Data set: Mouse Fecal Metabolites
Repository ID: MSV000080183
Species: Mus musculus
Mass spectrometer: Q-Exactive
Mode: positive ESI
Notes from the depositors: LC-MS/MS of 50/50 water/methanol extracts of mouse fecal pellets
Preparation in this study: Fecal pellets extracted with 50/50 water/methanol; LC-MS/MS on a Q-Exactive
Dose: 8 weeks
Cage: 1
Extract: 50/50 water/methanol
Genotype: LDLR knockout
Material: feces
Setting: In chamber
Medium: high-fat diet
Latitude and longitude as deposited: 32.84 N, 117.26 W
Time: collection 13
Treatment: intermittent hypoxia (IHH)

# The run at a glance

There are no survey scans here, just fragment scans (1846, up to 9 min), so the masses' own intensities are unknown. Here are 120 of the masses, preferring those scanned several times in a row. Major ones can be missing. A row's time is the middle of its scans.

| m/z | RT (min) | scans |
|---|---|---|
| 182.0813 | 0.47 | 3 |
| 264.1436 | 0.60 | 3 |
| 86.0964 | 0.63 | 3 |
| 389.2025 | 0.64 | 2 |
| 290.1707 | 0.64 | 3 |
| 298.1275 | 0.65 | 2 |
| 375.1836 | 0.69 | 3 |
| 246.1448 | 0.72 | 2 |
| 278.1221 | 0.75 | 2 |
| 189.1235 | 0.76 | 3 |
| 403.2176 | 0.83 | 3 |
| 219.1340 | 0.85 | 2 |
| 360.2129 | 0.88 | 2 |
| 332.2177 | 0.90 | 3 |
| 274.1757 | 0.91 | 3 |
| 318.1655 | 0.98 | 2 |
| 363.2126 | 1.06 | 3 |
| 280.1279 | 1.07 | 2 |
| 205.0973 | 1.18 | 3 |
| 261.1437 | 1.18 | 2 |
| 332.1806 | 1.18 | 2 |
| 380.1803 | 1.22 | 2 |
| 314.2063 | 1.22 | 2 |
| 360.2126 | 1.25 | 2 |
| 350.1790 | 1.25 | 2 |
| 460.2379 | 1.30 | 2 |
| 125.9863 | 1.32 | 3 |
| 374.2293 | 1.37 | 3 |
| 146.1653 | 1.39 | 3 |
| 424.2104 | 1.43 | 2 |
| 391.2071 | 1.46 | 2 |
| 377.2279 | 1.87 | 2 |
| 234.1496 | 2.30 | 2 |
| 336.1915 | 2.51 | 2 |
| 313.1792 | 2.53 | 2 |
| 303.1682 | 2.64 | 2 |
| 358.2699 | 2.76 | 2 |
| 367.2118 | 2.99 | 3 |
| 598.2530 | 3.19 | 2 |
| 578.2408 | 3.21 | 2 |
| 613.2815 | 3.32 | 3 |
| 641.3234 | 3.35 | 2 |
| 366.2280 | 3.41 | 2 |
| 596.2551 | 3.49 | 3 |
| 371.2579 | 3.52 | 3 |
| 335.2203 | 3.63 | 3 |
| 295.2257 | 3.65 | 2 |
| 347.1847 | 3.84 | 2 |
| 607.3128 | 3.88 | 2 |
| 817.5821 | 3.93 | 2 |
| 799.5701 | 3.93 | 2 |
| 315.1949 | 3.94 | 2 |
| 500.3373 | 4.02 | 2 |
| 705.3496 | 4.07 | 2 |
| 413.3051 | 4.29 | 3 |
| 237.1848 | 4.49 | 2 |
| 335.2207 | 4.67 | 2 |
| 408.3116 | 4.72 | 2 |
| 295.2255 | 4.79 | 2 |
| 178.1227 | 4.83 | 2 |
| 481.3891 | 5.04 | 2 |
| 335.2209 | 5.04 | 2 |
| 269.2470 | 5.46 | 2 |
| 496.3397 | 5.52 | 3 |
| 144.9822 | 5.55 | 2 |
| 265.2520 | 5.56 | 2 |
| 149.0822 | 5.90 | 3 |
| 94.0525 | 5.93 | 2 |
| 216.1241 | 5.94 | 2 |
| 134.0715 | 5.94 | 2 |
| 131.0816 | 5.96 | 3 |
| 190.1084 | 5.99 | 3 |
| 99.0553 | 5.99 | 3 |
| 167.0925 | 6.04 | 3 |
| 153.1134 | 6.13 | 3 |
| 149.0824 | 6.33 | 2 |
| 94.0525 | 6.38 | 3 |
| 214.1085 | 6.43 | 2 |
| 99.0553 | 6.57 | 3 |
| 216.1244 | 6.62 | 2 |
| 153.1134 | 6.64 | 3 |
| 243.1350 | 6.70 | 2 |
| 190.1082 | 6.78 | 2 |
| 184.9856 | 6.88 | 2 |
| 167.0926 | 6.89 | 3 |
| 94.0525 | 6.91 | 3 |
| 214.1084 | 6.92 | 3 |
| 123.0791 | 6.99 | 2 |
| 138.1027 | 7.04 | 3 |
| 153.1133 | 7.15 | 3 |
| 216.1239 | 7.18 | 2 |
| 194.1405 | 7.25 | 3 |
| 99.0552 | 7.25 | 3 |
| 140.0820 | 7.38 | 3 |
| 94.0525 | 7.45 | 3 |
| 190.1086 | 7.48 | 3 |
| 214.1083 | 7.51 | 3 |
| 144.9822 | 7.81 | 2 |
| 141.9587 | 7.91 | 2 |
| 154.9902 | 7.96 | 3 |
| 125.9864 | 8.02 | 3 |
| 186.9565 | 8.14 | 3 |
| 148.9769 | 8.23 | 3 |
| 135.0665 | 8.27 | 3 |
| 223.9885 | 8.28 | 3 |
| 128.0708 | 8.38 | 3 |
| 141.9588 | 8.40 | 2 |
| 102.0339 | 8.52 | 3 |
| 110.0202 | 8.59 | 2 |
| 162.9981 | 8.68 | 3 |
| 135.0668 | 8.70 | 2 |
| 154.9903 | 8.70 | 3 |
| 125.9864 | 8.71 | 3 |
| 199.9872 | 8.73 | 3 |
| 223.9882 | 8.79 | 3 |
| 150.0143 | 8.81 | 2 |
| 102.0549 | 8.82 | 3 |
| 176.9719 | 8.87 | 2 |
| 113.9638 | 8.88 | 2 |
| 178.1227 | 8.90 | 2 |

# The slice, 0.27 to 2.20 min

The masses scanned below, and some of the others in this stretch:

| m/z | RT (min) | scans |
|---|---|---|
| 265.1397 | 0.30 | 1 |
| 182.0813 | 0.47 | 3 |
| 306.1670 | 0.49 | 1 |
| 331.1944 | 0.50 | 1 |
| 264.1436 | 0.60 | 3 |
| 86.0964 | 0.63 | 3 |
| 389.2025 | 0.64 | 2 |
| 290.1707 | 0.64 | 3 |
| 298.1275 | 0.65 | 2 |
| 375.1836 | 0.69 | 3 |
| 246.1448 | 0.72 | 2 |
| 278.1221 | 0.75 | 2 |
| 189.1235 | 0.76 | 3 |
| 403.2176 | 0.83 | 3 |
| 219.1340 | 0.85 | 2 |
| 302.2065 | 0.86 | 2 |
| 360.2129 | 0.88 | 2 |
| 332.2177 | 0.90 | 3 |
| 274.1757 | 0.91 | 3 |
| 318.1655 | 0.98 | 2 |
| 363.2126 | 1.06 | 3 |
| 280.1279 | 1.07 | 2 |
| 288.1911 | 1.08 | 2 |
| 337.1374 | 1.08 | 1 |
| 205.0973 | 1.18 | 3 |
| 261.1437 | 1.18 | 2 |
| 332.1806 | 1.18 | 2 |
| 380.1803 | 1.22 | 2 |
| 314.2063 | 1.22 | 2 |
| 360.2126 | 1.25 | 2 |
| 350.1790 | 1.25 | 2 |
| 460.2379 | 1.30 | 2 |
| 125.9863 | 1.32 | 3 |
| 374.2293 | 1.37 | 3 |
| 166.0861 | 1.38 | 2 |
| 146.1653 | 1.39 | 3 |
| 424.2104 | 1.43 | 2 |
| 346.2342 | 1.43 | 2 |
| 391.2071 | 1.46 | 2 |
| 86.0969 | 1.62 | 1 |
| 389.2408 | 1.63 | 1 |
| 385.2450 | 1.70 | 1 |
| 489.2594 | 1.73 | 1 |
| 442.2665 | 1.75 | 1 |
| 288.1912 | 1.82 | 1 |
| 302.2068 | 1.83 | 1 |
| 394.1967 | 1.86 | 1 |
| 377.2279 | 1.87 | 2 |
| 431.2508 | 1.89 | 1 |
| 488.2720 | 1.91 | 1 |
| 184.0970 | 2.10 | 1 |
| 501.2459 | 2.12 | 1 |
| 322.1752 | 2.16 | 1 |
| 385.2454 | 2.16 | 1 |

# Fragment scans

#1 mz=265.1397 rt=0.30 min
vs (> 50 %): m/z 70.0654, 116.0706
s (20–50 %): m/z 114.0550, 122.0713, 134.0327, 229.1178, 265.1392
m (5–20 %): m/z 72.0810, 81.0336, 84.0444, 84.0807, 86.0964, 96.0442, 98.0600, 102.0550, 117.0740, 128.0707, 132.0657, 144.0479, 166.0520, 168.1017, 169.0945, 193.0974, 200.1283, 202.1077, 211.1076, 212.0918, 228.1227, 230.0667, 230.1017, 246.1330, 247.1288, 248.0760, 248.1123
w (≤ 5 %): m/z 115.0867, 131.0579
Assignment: Likely formula C10H20N2O6 ([M+H]+, ion C10H21N2O6+).
Fragment ions:
- 265.1392: precursor
- 248.1123: C10H18NO6+ loss of NH3
- 247.1288: C10H19N2O5+ loss of H2O
- 230.1017: C10H16NO5+ loss of H2O + NH3
- 229.1178: C10H17N2O4+ loss of 2 H2O
- 212.0918: C10H14NO4+ loss of 2 H2O + NH3
- 211.1076: C10H15N2O3+ loss of 3 H2O
- 202.1077: C9H16NO4+ loss of CH5NO2
- 193.0974: C10H13N2O2+
- 168.1017: C9H14NO2+
- 132.0657: C5H10NO3+ loss of C5H11NO3
- 128.0707: C6H10NO2+ loss of C4H11NO4
- 116.0706: C5H10NO2+ loss of C5H11NO4
- 115.0867: C5H11N2O+ loss of C5H10O5
- 114.0550: C5H8NO2+ loss of C5H13NO4
- 102.0550: C4H8NO2+ loss of C6H13NO4
- 98.0600: C5H8NO+ loss of C5H13NO5
- 96.0442: C5H6NO+
- 86.0964: C5H12N+ loss of C5H9NO6
- 84.0807: C5H10N+ loss of C5H11NO6
- 84.0444: C4H6NO+ loss of C6H15NO5
- 81.0336: C5H5O+
- 72.0810: C4H10N+ loss of C6H11NO6
- 70.0654: C4H8N+ loss of C6H13NO6

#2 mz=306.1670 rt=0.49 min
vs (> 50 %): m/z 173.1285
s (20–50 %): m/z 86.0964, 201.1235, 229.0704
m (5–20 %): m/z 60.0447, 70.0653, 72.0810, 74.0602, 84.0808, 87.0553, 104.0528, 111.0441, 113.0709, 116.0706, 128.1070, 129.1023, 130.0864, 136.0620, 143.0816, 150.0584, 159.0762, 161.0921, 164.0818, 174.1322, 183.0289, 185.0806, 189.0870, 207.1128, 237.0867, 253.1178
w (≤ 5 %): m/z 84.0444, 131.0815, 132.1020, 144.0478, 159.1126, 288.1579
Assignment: Best ion formula, uncertain: C12H24N3O6+. A better scan would help confirm this.
Fragment ions:
- 253.1178: C12H17N2O4+ loss of 2 H2O + NH3
- 207.1128: C11H15N2O2+
- 201.1235: C9H17N2O3+ loss of C3H7NO3
- 189.0870: C7H13N2O4+ loss of C5H11NO2
- 185.0806: C9H13O4+ loss of C3H11N3O2
- 173.1285: C8H17N2O2+ loss of C4H7NO4
- 164.0818: C8H10N3O+
- 161.0921: C6H13N2O3+ loss of C6H11NO3
- 159.1126: C7H15N2O2+ loss of C5H9NO4
- 159.0762: C6H11N2O3+ loss of C6H13NO3
- 143.0816: C6H11N2O2+ loss of C6H13NO4
- 132.1020: C6H14NO2+ loss of C6H10N2O4
- 131.0815: C5H11N2O2+ loss of C7H13NO4
- 130.0864: C6H12NO2+ loss of C6H12N2O4
- 129.1023: C6H13N2O+ loss of C6H11NO5
- 128.1070: C7H14NO+ loss of C5H10N2O5
- 116.0706: C5H10NO2+ loss of C7H14N2O4
- 113.0709: C5H9N2O+ loss of C7H15NO5
- 111.0441: C6H7O2+ loss of C6H17N3O4
- 87.0553: C3H7N2O+
- 86.0964: C5H12N+
- 84.0808: C5H10N+
- 84.0444: C4H6NO+
- 74.0602: C3H8NO+
- 72.0810: C4H10N+
- 70.0653: C4H8N+
- 60.0447: C2H6NO+
Possible structures for C12H23N3O6 [M+H]+ (probability):
- Ser-Leu-Ser, CC(C)CC(NC(=O)C(N)CO)C(=O)NC(CO)C(=O)O: 0.11
- none of these: 0.89

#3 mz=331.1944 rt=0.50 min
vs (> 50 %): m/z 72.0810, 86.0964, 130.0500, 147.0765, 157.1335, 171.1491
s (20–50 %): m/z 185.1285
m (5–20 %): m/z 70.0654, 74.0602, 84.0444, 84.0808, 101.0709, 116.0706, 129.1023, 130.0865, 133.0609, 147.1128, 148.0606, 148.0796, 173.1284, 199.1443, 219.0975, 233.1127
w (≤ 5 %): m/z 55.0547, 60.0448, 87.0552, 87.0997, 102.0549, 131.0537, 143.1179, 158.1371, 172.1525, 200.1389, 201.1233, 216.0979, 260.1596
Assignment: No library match. Formula: undetermined. By mass alone: 147.1128 C6H15N2O2+, 147.0765 C5H11N2O3+, 130.0500 C5H8NO3+, 116.0706 C5H10NO2+, 101.0709 C4H9N2O+, 86.0964 C5H12N+, 84.0808 C5H10N+, 84.0444 C4H6NO+, 74.0602 C3H8NO+, 72.0810 C4H10N+, 70.0654 C4H8N+. Possible markers: 86.0964 (leucine or isoleucine immonium).

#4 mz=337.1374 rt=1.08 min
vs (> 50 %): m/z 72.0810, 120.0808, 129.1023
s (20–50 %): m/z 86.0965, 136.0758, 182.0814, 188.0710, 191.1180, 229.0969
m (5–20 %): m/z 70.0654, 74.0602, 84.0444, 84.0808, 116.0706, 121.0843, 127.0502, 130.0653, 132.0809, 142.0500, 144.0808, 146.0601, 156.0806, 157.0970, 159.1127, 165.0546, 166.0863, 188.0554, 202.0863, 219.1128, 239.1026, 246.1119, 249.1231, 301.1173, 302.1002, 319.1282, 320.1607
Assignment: The ion is C14H22N2NaO6+. This ion alone may not settle the call.
Fragment ions:
- 319.1282: C14H20N2NaO5+ loss of H2O
- 249.1231: C13H17N2O3+
- 246.1119: C14H16NO3+
- 239.1026: C11H15N2O4+ loss of C3H7NaO2
- 229.0969: C13H13N2O2+
- 219.1128: C12H15N2O2+
- 202.0863: C12H12NO2+
- 191.1180: C11H15N2O+ loss of C3H7NaO5
- 188.0710: C11H10NO2+
- 188.0554: C7H10NO5+ loss of C7H12NNaO
- 182.0814: C9H12NO3+ loss of C5H10NNaO3
- 166.0863: C9H12NO2+ loss of C5H10NNaO4
- 165.0546: C9H9O3+ loss of C5H13N2NaO3
- 159.1127: C7H15N2O2+ loss of C7H7NaO4
- 157.0970: C7H13N2O2+ loss of C7H9NaO4
- 156.0806: C11H10N+
- 146.0601: C9H8NO+
- 144.0808: C10H10N+
- 142.0500: C6H8NO3+ loss of C8H14NNaO3
- 136.0758: C8H10NO+
- 132.0809: C9H10N+
- 130.0653: C9H8N+
- 129.1023: C6H13N2O+
- 127.0502: C5H7N2O2+
- 120.0808: C8H10N+
- 116.0706: C5H10NO2+
- 86.0965: C5H12N+
- 84.0808: C5H10N+
- 84.0444: C4H6NO+
- 74.0602: C3H8NO+
- 72.0810: C4H10N+
- 70.0654: C4H8N+

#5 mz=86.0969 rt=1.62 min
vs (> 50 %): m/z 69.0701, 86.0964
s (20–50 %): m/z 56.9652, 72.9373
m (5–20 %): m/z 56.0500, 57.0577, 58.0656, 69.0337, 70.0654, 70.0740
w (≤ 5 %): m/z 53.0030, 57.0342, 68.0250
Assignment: The ion is C5H12N+. May be an in-source fragment.
Fragment ions:
- 86.0964: precursor
- 70.0654: C4H8N+ loss of CH4
- 69.0701: C5H9+ loss of NH3
- 58.0656: C3H8N+ loss of C2H4
- 56.0500: C3H6N+ loss of C2H6

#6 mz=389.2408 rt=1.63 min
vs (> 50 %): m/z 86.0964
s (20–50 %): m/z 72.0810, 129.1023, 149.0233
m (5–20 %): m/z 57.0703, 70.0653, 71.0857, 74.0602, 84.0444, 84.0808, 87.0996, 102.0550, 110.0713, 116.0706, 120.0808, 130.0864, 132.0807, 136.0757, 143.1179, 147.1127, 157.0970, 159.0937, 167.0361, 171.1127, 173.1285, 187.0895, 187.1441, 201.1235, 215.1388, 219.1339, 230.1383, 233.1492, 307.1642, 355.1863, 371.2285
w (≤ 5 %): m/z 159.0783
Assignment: Likely formula C17H32N4O6 ([M+H]+, ion C17H33N4O6+).
Fragment ions:
- 371.2285: C17H31N4O5+ loss of H2O
- 307.1642: C16H23N2O4+
- 233.1492: C10H21N2O4+ loss of C7H12N2O2
- 230.1383: C11H20NO4+ loss of C6H13N3O2
- 219.1339: C9H19N2O4+ loss of C8H14N2O2
- 215.1388: C10H19N2O3+ loss of C7H14N2O3
- 201.1235: C9H17N2O3+ loss of C8H16N2O3
- 187.1441: C9H19N2O2+
- 173.1285: C8H17N2O2+
- 171.1127: C8H15N2O2+
- 157.0970: C7H13N2O2+
- 149.0233: C8H5O3+
- 147.1127: C6H15N2O2+
- 143.1179: C7H15N2O+
- 136.0757: C8H10NO+
- 132.0807: C9H10N+
- 130.0864: C6H12NO2+
- 129.1023: C6H13N2O+
- 120.0808: C8H10N+
- 116.0706: C5H10NO2+
- 110.0713: C5H8N3+
- 102.0550: C4H8NO2+
- 86.0964: C5H12N+
- 84.0808: C5H10N+
- 84.0444: C4H6NO+
- 74.0602: C3H8NO+
- 72.0810: C4H10N+
- 71.0857: C5H11+
- 70.0653: C4H8N+
- 57.0703: C4H9+

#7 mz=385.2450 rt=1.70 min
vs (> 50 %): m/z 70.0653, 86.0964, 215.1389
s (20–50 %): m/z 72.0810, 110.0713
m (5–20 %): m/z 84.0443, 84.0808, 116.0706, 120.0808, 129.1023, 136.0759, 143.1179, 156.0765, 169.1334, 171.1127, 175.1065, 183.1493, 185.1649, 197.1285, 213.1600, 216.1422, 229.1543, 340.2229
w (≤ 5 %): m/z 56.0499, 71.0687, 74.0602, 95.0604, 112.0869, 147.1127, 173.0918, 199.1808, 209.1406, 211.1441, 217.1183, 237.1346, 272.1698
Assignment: Likely formula C18H32N4O5 ([M+H]+, ion C18H33N4O5+). Likely class: Polypeptides.
Fragment ions:
- 340.2229: C17H30N3O4+ loss of CH3NO
- 229.1543: C11H21N2O3+ loss of C7H12N2O2
- 217.1183: C9H17N2O4+ loss of C9H16N2O
- 215.1389: C10H19N2O3+ loss of C8H14N2O2
- 213.1600: C11H21N2O2+ loss of C7H12N2O3
- 211.1441: C11H19N2O2+ loss of C7H14N2O3
- 197.1285: C10H17N2O2+ loss of C8H16N2O3
- 185.1649: C10H21N2O+
- 183.1493: C10H19N2O+
- 171.1127: C8H15N2O2+
- 169.1334: C9H17N2O+
- 156.0765: C6H10N3O2+
- 143.1179: C7H15N2O+
- 136.0759: C8H10NO+
- 129.1023: C6H13N2O+
- 120.0808: C8H10N+
- 116.0706: C5H10NO2+
- 110.0713: C5H8N3+
- 86.0964: C5H12N+
- 84.0808: C5H10N+
- 84.0443: C4H6NO+
- 72.0810: C4H10N+
- 70.0653: C4H8N+

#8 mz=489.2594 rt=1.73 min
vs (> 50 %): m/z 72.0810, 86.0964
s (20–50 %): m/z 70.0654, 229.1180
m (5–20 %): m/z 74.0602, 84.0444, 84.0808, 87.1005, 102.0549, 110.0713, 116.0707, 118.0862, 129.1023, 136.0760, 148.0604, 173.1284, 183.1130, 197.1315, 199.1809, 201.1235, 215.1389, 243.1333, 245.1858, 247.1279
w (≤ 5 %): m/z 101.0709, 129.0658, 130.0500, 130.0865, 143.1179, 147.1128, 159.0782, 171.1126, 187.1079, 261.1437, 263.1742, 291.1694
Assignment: Likely formula C21H36N4O9 ([M+H]+, ion C21H37N4O9+).
Fragment ions:
- 263.1742: C15H23N2O2+
- 261.1437: C11H21N2O5+
- 247.1279: C10H19N2O5+
- 245.1858: C12H25N2O3+
- 243.1333: C11H19N2O4+
- 229.1180: C10H17N2O4+
- 215.1389: C10H19N2O3+
- 201.1235: C9H17N2O3+
- 199.1809: C11H23N2O+
- 197.1315: C15H17+
- 183.1130: C9H15N2O2+
- 173.1284: C8H17N2O2+
- 171.1126: C8H15N2O2+
- 148.0604: C5H10NO4+
- 143.1179: C7H15N2O+
- 136.0760: C8H10NO+
- 129.1023: C6H13N2O+
- 118.0862: C5H12NO2+
- 116.0707: C5H10NO2+
- 110.0713: C5H8N3+
- 102.0549: C4H8NO2+
- 101.0709: C4H9N2O+
- 86.0964: C5H12N+
- 84.0808: C5H10N+
- 84.0444: C4H6NO+
- 74.0602: C3H8NO+
- 72.0810: C4H10N+
- 70.0654: C4H8N+

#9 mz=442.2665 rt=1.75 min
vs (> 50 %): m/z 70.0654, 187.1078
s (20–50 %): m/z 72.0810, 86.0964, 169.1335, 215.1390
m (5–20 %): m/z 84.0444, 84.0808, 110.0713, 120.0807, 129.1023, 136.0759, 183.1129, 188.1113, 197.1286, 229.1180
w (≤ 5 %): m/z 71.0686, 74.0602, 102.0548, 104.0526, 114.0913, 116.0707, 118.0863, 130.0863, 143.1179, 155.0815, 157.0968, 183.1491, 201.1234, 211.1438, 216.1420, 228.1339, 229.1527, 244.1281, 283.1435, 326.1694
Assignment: The ion is C20H36N5O6+. This ion alone may not settle the call.
Fragment ions:
- 229.1180: C10H17N2O4+
- 215.1390: C10H19N2O3+
- 211.1438: C11H19N2O2+
- 201.1234: C9H17N2O3+
- 197.1286: C10H17N2O2+
- 187.1078: C8H15N2O3+
- 183.1129: C9H15N2O2+
- 169.1335: C9H17N2O+
- 136.0759: C8H10NO+
- 129.1023: C6H13N2O+
- 120.0807: C8H10N+
- 116.0707: C5H10NO2+
- 114.0913: C6H12NO+
- 110.0713: C5H8N3+
- 102.0548: C4H8NO2+
- 86.0964: C5H12N+
- 84.0808: C5H10N+
- 84.0444: C4H6NO+
- 72.0810: C4H10N+
- 70.0654: C4H8N+

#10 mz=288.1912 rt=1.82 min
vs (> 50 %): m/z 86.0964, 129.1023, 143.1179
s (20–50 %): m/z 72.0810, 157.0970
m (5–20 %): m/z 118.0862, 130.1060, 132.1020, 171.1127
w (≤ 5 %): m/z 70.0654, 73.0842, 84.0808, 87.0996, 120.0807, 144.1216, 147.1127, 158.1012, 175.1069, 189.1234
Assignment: Likely formula C13H25N3O4 ([M+H]+, ion C13H26N3O4+). Likely class: Carboxylic acids and derivatives.
Fragment ions:
- 171.1127: C8H15N2O2+ loss of C5H11NO2
- 157.0970: C7H13N2O2+ loss of C6H13NO2
- 143.1179: C7H15N2O+ loss of C6H11NO3
- 132.1020: C6H14NO2+ loss of C7H12N2O2
- 129.1023: C6H13N2O+ loss of C7H13NO3
- 118.0862: C5H12NO2+ loss of C8H14N2O2
- 86.0964: C5H12N+
- 84.0808: C5H10N+
- 72.0810: C4H10N+
Possible structures for C13H25N3O4 [M+H]+ (probability):
- Gly-Val-Leu, CC(C)CC(NC(=O)C(NC(=O)CN)C(C)C)C(=O)O: 0.32
- Gly-Val-Ile, CCC(C)C(NC(=O)C(NC(=O)CN)C(C)C)C(=O)O: 0.07
- none of these: 0.61

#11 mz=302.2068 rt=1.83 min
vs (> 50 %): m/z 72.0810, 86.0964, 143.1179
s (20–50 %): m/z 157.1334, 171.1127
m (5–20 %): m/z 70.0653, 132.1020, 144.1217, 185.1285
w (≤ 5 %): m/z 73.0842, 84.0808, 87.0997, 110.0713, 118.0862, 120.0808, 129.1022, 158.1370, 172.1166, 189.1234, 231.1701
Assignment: Likely formula C14H27N3O4 ([M+H]+, ion C14H28N3O4+).
Fragment ions:
- 185.1285: C9H17N2O2+ loss of C5H11NO2
- 171.1127: C8H15N2O2+ loss of C6H13NO2
- 157.1334: C8H17N2O+ loss of C6H11NO3
- 143.1179: C7H15N2O+ loss of C7H13NO3
- 132.1020: C6H14NO2+ loss of C8H14N2O2
- 86.0964: C5H12N+
- 84.0808: C5H10N+
- 72.0810: C4H10N+
- 70.0653: C4H8N+
Possible structures for C14H27N3O4 [M+H]+ (probability):
- Ala-Val-Ile, CCC(C)C(NC(=O)C(NC(=O)C(C)N)C(C)C)C(=O)O: 0.18
- Ala-Val-Leu, CC(C)CC(NC(=O)C(NC(=O)C(C)N)C(C)C)C(=O)O: 0.12
- none of these: 0.70

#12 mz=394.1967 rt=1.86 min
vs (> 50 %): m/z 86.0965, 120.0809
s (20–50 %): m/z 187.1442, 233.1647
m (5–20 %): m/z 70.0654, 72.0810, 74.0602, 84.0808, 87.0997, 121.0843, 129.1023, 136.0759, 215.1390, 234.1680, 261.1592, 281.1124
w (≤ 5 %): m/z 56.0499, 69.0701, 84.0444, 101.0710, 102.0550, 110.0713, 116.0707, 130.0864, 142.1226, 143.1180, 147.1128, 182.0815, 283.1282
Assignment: Likely formula C19H27N3O6 ([M+H]+, ion C19H28N3O6+).
Fragment ions:
- 281.1124: C13H17N2O5+ loss of C6H11NO
- 261.1592: C15H21N2O2+ loss of C4H7NO4
- 233.1647: C14H21N2O+ loss of C5H7NO5
- 215.1390: C10H19N2O3+ loss of C9H9NO3
- 187.1442: C9H19N2O2+
- 136.0759: C8H10NO+
- 129.1023: C6H13N2O+
- 120.0809: C8H10N+
- 86.0965: C5H12N+
- 84.0808: C5H10N+
- 84.0444: C4H6NO+
- 74.0602: C3H8NO+
- 72.0810: C4H10N+
- 70.0654: C4H8N+
Possible structures for C19H27N3O6 [M+H]+ (probability):
- Ile-Phe-Asp, CCC(C)C(N)C(=O)NC(Cc1ccccc1)C(=O)NC(CC(=O)O)C(=O)O: 0.51
- Leu-Phe-Asp, CC(C)CC(N)C(=O)NC(Cc1ccccc1)C(=O)NC(CC(=O)O)C(=O)O: 0.09
- none of these: 0.40

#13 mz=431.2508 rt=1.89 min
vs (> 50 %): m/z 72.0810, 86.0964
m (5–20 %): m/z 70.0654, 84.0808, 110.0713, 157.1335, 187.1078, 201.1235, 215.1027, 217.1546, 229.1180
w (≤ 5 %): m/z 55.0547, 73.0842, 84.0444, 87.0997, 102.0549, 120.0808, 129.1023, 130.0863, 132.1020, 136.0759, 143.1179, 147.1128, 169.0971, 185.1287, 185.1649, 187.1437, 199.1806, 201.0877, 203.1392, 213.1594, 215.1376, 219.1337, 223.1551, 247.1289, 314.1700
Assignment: Likely formula C19H34N4O7 ([M+H]+, ion C19H35N4O7+).
Fragment ions:
- 314.1700: C14H24N3O5+ loss of C5H11NO2
- 229.1180: C10H17N2O4+
- 217.1546: C10H21N2O3+
- 215.1027: C9H15N2O4+
- 203.1392: C9H19N2O3+
- 201.1235: C9H17N2O3+
- 187.1078: C8H15N2O3+
- 185.1649: C10H21N2O+
- 169.0971: C8H13N2O2+
- 157.1335: C8H17N2O+
- 143.1179: C7H15N2O+
- 129.1023: C6H13N2O+
- 110.0713: C5H8N3+
- 102.0549: C4H8NO2+
- 86.0964: C5H12N+
- 84.0808: C5H10N+
- 72.0810: C4H10N+
- 70.0654: C4H8N+

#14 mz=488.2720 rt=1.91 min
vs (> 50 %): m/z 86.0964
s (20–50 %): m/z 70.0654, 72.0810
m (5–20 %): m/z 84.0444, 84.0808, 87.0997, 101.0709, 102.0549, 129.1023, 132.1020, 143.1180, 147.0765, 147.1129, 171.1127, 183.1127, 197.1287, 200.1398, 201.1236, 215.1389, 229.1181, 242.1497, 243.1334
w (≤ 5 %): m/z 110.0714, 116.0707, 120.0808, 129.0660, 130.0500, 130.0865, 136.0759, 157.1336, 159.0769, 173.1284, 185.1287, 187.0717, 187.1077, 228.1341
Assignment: Likely formula C21H37N5O8 ([M+H]+, ion C21H38N5O8+).
Fragment ions:
- 243.1334: C11H19N2O4+
- 242.1497: C11H20N3O3+
- 229.1181: C10H17N2O4+
- 215.1389: C10H19N2O3+
- 201.1236: C9H17N2O3+
- 200.1398: C9H18N3O2+
- 197.1287: C10H17N2O2+
- 183.1127: C9H15N2O2+
- 171.1127: C8H15N2O2+
- 157.1336: C8H17N2O+
- 147.1129: C6H15N2O2+
- 147.0765: C5H11N2O3+
- 143.1180: C7H15N2O+
- 132.1020: C6H14NO2+
- 130.0500: C5H8NO3+
- 129.1023: C6H13N2O+
- 129.0660: C5H9N2O2+
- 110.0714: C5H8N3+
- 102.0549: C4H8NO2+
- 101.0709: C4H9N2O+
- 86.0964: C5H12N+
- 84.0808: C5H10N+
- 84.0444: C4H6NO+
- 72.0810: C4H10N+
- 70.0654: C4H8N+

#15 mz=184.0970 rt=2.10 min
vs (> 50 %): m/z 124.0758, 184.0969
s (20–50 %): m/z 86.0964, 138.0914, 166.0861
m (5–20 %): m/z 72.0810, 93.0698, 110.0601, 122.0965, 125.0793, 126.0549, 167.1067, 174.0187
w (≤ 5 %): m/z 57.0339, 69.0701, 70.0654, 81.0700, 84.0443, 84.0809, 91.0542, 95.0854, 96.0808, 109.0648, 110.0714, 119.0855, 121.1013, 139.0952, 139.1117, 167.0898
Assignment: Likely formula C9H13NO3 ([M+H]+, ion C9H14NO3+).
Fragment ions:
- 184.0969: precursor
- 166.0861: C9H12NO2+ loss of H2O
- 138.0914: C8H12NO+ loss of CH2O2
- 126.0549: C6H8NO2+ loss of C3H6O
- 124.0758: C7H10NO+ loss of C2H4O2
- 122.0965: C8H12N+ loss of CH2O3
- 110.0601: C6H8NO+ loss of C3H6O2
- 96.0808: C6H10N+ loss of C3H4O3
- 95.0854: C7H11+ loss of C2H3NO3
- 93.0698: C7H9+ loss of C2H5NO3
- 86.0964: C5H12N+ loss of C4H2O3
- 84.0443: C4H6NO+ loss of C5H8O2
- 72.0810: C4H10N+ loss of C5H4O3
Possible structures for C9H13NO3 [M+H]+ (probability):
- CC1(C)OC(=O)C2C(=O)NCCC21: 0.07
- O=C(O)CC12CCCN1C(=O)CC2 (in silico): 0.04
- none of these: 0.89

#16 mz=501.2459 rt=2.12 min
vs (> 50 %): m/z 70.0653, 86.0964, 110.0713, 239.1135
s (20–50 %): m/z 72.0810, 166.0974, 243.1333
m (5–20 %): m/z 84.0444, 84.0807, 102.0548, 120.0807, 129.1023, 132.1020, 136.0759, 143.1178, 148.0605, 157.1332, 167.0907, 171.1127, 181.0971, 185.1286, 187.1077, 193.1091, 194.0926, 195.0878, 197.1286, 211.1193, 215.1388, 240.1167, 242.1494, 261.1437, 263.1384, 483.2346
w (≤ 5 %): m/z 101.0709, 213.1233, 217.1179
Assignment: Likely formula C24H32N6O6 ([M+H]+, ion C24H33N6O6+).
Fragment ions:
- 483.2346: C24H31N6O5+ loss of H2O
- 263.1384: C14H19N2O3+
- 261.1437: C11H21N2O5+
- 243.1333: C11H19N2O4+
- 242.1494: C11H20N3O3+
- 239.1135: C10H15N4O3+
- 217.1179: C9H17N2O4+
- 215.1388: C10H19N2O3+
- 213.1233: C10H17N2O3+
- 211.1193: C9H15N4O2+
- 197.1286: C10H17N2O2+
- 195.0878: C8H11N4O2+
- 194.0926: C9H12N3O2+
- 193.1091: C9H13N4O+
- 187.1077: C8H15N2O3+
- 185.1286: C9H17N2O2+
- 181.0971: C9H13N2O2+
- 171.1127: C8H15N2O2+
- 167.0907: C6H15O5+
- 166.0974: C8H12N3O+
- 157.1332: C8H17N2O+
- 148.0605: C5H10NO4+
- 143.1178: C7H15N2O+
- 136.0759: C8H10NO+
- 132.1020: C6H14NO2+
- 129.1023: C6H13N2O+
- 120.0807: C8H10N+
- 110.0713: C5H8N3+
- 102.0548: C4H8NO2+
- 101.0709: C4H9N2O+
- 86.0964: C5H12N+
- 84.0807: C5H10N+
- 84.0444: C4H6NO+
- 72.0810: C4H10N+
- 70.0653: C4H8N+
Possible structures for C24H32N6O6 [M+H]+ (probability):
- CC(O)C(NC(=O)C(N)Cc1cnc[nH]1)C(=O)N1CCCC1C(=O)NC(Cc1ccccc1)C(=O)O (in silico): 0.21
- none of these: 0.79

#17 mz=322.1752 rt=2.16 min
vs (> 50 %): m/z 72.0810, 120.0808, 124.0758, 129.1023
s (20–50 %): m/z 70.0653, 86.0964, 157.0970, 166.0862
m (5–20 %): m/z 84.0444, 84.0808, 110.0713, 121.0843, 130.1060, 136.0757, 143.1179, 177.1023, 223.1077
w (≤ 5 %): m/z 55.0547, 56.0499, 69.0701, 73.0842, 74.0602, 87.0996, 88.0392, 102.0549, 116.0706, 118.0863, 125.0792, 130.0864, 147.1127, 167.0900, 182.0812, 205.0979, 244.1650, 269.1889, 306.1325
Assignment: Likely formula C16H23N3O4 ([M+H]+, ion C16H24N3O4+).
Fragment ions:
- 223.1077: C11H15N2O3+ loss of C5H9NO
- 177.1023: C10H13N2O+ loss of C6H11NO3
- 166.0862: C9H12NO2+ loss of C7H12N2O2
- 157.0970: C7H13N2O2+ loss of C9H11NO2
- 143.1179: C7H15N2O+ loss of C9H9NO3
- 136.0757: C8H10NO+ loss of C8H14N2O3
- 129.1023: C6H13N2O+ loss of C10H11NO3
- 124.0758: C7H10NO+ loss of C9H14N2O3
- 120.0808: C8H10N+
- 110.0713: C5H8N3+
- 86.0964: C5H12N+
- 84.0808: C5H10N+
- 84.0444: C4H6NO+
- 72.0810: C4H10N+
- 70.0653: C4H8N+

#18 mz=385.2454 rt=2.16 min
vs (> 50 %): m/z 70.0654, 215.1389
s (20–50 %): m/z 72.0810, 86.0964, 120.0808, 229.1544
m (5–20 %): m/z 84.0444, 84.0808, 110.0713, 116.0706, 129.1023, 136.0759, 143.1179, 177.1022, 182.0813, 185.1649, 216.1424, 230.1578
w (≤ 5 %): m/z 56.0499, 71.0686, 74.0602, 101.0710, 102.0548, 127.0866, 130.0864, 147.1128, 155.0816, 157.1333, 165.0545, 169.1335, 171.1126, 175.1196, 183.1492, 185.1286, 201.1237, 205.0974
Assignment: Likely formula C18H32N4O5 ([M+H]+, ion C18H33N4O5+). Likely class: Polypeptides.
Fragment ions:
- 229.1544: C11H21N2O3+ loss of C7H12N2O2
- 215.1389: C10H19N2O3+ loss of C8H14N2O2
- 205.0974: C11H13N2O2+
- 185.1649: C10H21N2O+
- 182.0813: C9H12NO3+
- 177.1022: C10H13N2O+
- 157.1333: C8H17N2O+
- 143.1179: C7H15N2O+
- 136.0759: C8H10NO+
- 129.1023: C6H13N2O+
- 120.0808: C8H10N+
- 116.0706: C5H10NO2+
- 110.0713: C5H8N3+
- 86.0964: C5H12N+
- 84.0808: C5H10N+
- 84.0444: C4H6NO+
- 72.0810: C4H10N+
- 70.0654: C4H8N+

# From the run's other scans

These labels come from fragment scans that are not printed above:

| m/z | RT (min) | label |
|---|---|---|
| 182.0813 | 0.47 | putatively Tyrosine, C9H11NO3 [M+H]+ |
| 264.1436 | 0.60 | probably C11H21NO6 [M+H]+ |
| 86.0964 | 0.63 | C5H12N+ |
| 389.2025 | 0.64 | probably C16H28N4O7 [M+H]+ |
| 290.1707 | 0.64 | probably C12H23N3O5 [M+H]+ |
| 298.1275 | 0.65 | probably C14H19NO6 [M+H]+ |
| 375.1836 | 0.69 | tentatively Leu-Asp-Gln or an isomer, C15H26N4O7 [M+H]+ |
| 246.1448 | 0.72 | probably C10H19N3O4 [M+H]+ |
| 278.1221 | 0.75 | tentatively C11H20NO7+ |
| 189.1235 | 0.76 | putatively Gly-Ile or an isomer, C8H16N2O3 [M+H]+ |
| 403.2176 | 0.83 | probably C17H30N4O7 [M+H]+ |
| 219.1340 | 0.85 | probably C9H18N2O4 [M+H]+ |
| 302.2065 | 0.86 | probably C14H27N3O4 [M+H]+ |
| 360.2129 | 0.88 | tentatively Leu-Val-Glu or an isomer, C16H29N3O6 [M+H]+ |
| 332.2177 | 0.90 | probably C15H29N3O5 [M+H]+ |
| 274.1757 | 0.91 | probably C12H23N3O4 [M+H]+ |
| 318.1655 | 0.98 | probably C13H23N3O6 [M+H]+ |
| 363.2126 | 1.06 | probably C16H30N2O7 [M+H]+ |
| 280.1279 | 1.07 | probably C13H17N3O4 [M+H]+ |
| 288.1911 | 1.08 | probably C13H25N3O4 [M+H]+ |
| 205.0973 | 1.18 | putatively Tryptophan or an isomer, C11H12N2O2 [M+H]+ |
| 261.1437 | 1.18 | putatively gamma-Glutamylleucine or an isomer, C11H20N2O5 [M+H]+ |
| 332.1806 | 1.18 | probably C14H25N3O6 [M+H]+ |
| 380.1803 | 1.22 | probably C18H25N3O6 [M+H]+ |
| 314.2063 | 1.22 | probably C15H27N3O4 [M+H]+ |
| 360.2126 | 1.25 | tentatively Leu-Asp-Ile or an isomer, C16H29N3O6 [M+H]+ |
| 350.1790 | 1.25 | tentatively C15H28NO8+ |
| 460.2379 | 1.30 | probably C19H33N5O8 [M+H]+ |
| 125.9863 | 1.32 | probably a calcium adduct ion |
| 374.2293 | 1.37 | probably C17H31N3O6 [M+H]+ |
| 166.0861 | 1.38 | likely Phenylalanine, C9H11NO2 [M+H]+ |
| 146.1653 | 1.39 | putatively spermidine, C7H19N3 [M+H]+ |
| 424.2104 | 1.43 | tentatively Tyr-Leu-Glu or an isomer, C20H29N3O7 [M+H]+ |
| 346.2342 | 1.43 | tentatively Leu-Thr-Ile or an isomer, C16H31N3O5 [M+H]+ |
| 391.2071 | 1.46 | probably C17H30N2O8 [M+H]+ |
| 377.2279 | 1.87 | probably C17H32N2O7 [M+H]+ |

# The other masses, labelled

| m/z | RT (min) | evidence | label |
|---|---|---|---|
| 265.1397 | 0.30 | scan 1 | probably C10H20N2O6 [M+H]+ |
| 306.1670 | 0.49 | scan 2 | tentatively C12H24N3O6+ |
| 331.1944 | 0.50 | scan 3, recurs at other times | unlabelled (perhaps background, or a peak's tail) |
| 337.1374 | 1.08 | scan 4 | probably C14H22N2NaO6+ |
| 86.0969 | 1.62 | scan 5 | C5H12N+ |
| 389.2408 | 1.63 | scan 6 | probably C17H32N4O6 [M+H]+ |
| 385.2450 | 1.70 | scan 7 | probably C18H32N4O5 [M+H]+ |
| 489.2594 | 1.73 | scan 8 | probably C21H36N4O9 [M+H]+ |
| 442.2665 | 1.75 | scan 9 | probably C20H36N5O6+ |
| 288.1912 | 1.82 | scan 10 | probably C13H25N3O4 [M+H]+ |
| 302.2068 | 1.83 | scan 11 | probably C14H27N3O4 [M+H]+ |
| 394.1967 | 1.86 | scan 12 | probably C19H27N3O6 [M+H]+ |
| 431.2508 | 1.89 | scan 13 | probably C19H34N4O7 [M+H]+ |
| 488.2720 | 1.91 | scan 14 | probably C21H37N5O8 [M+H]+ |
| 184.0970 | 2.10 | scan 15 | probably C9H13NO3 [M+H]+ |
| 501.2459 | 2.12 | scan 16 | probably C24H32N6O6 [M+H]+ |
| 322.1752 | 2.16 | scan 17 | probably C16H23N3O4 [M+H]+ |
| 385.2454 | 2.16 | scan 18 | probably C18H32N4O5 [M+H]+ |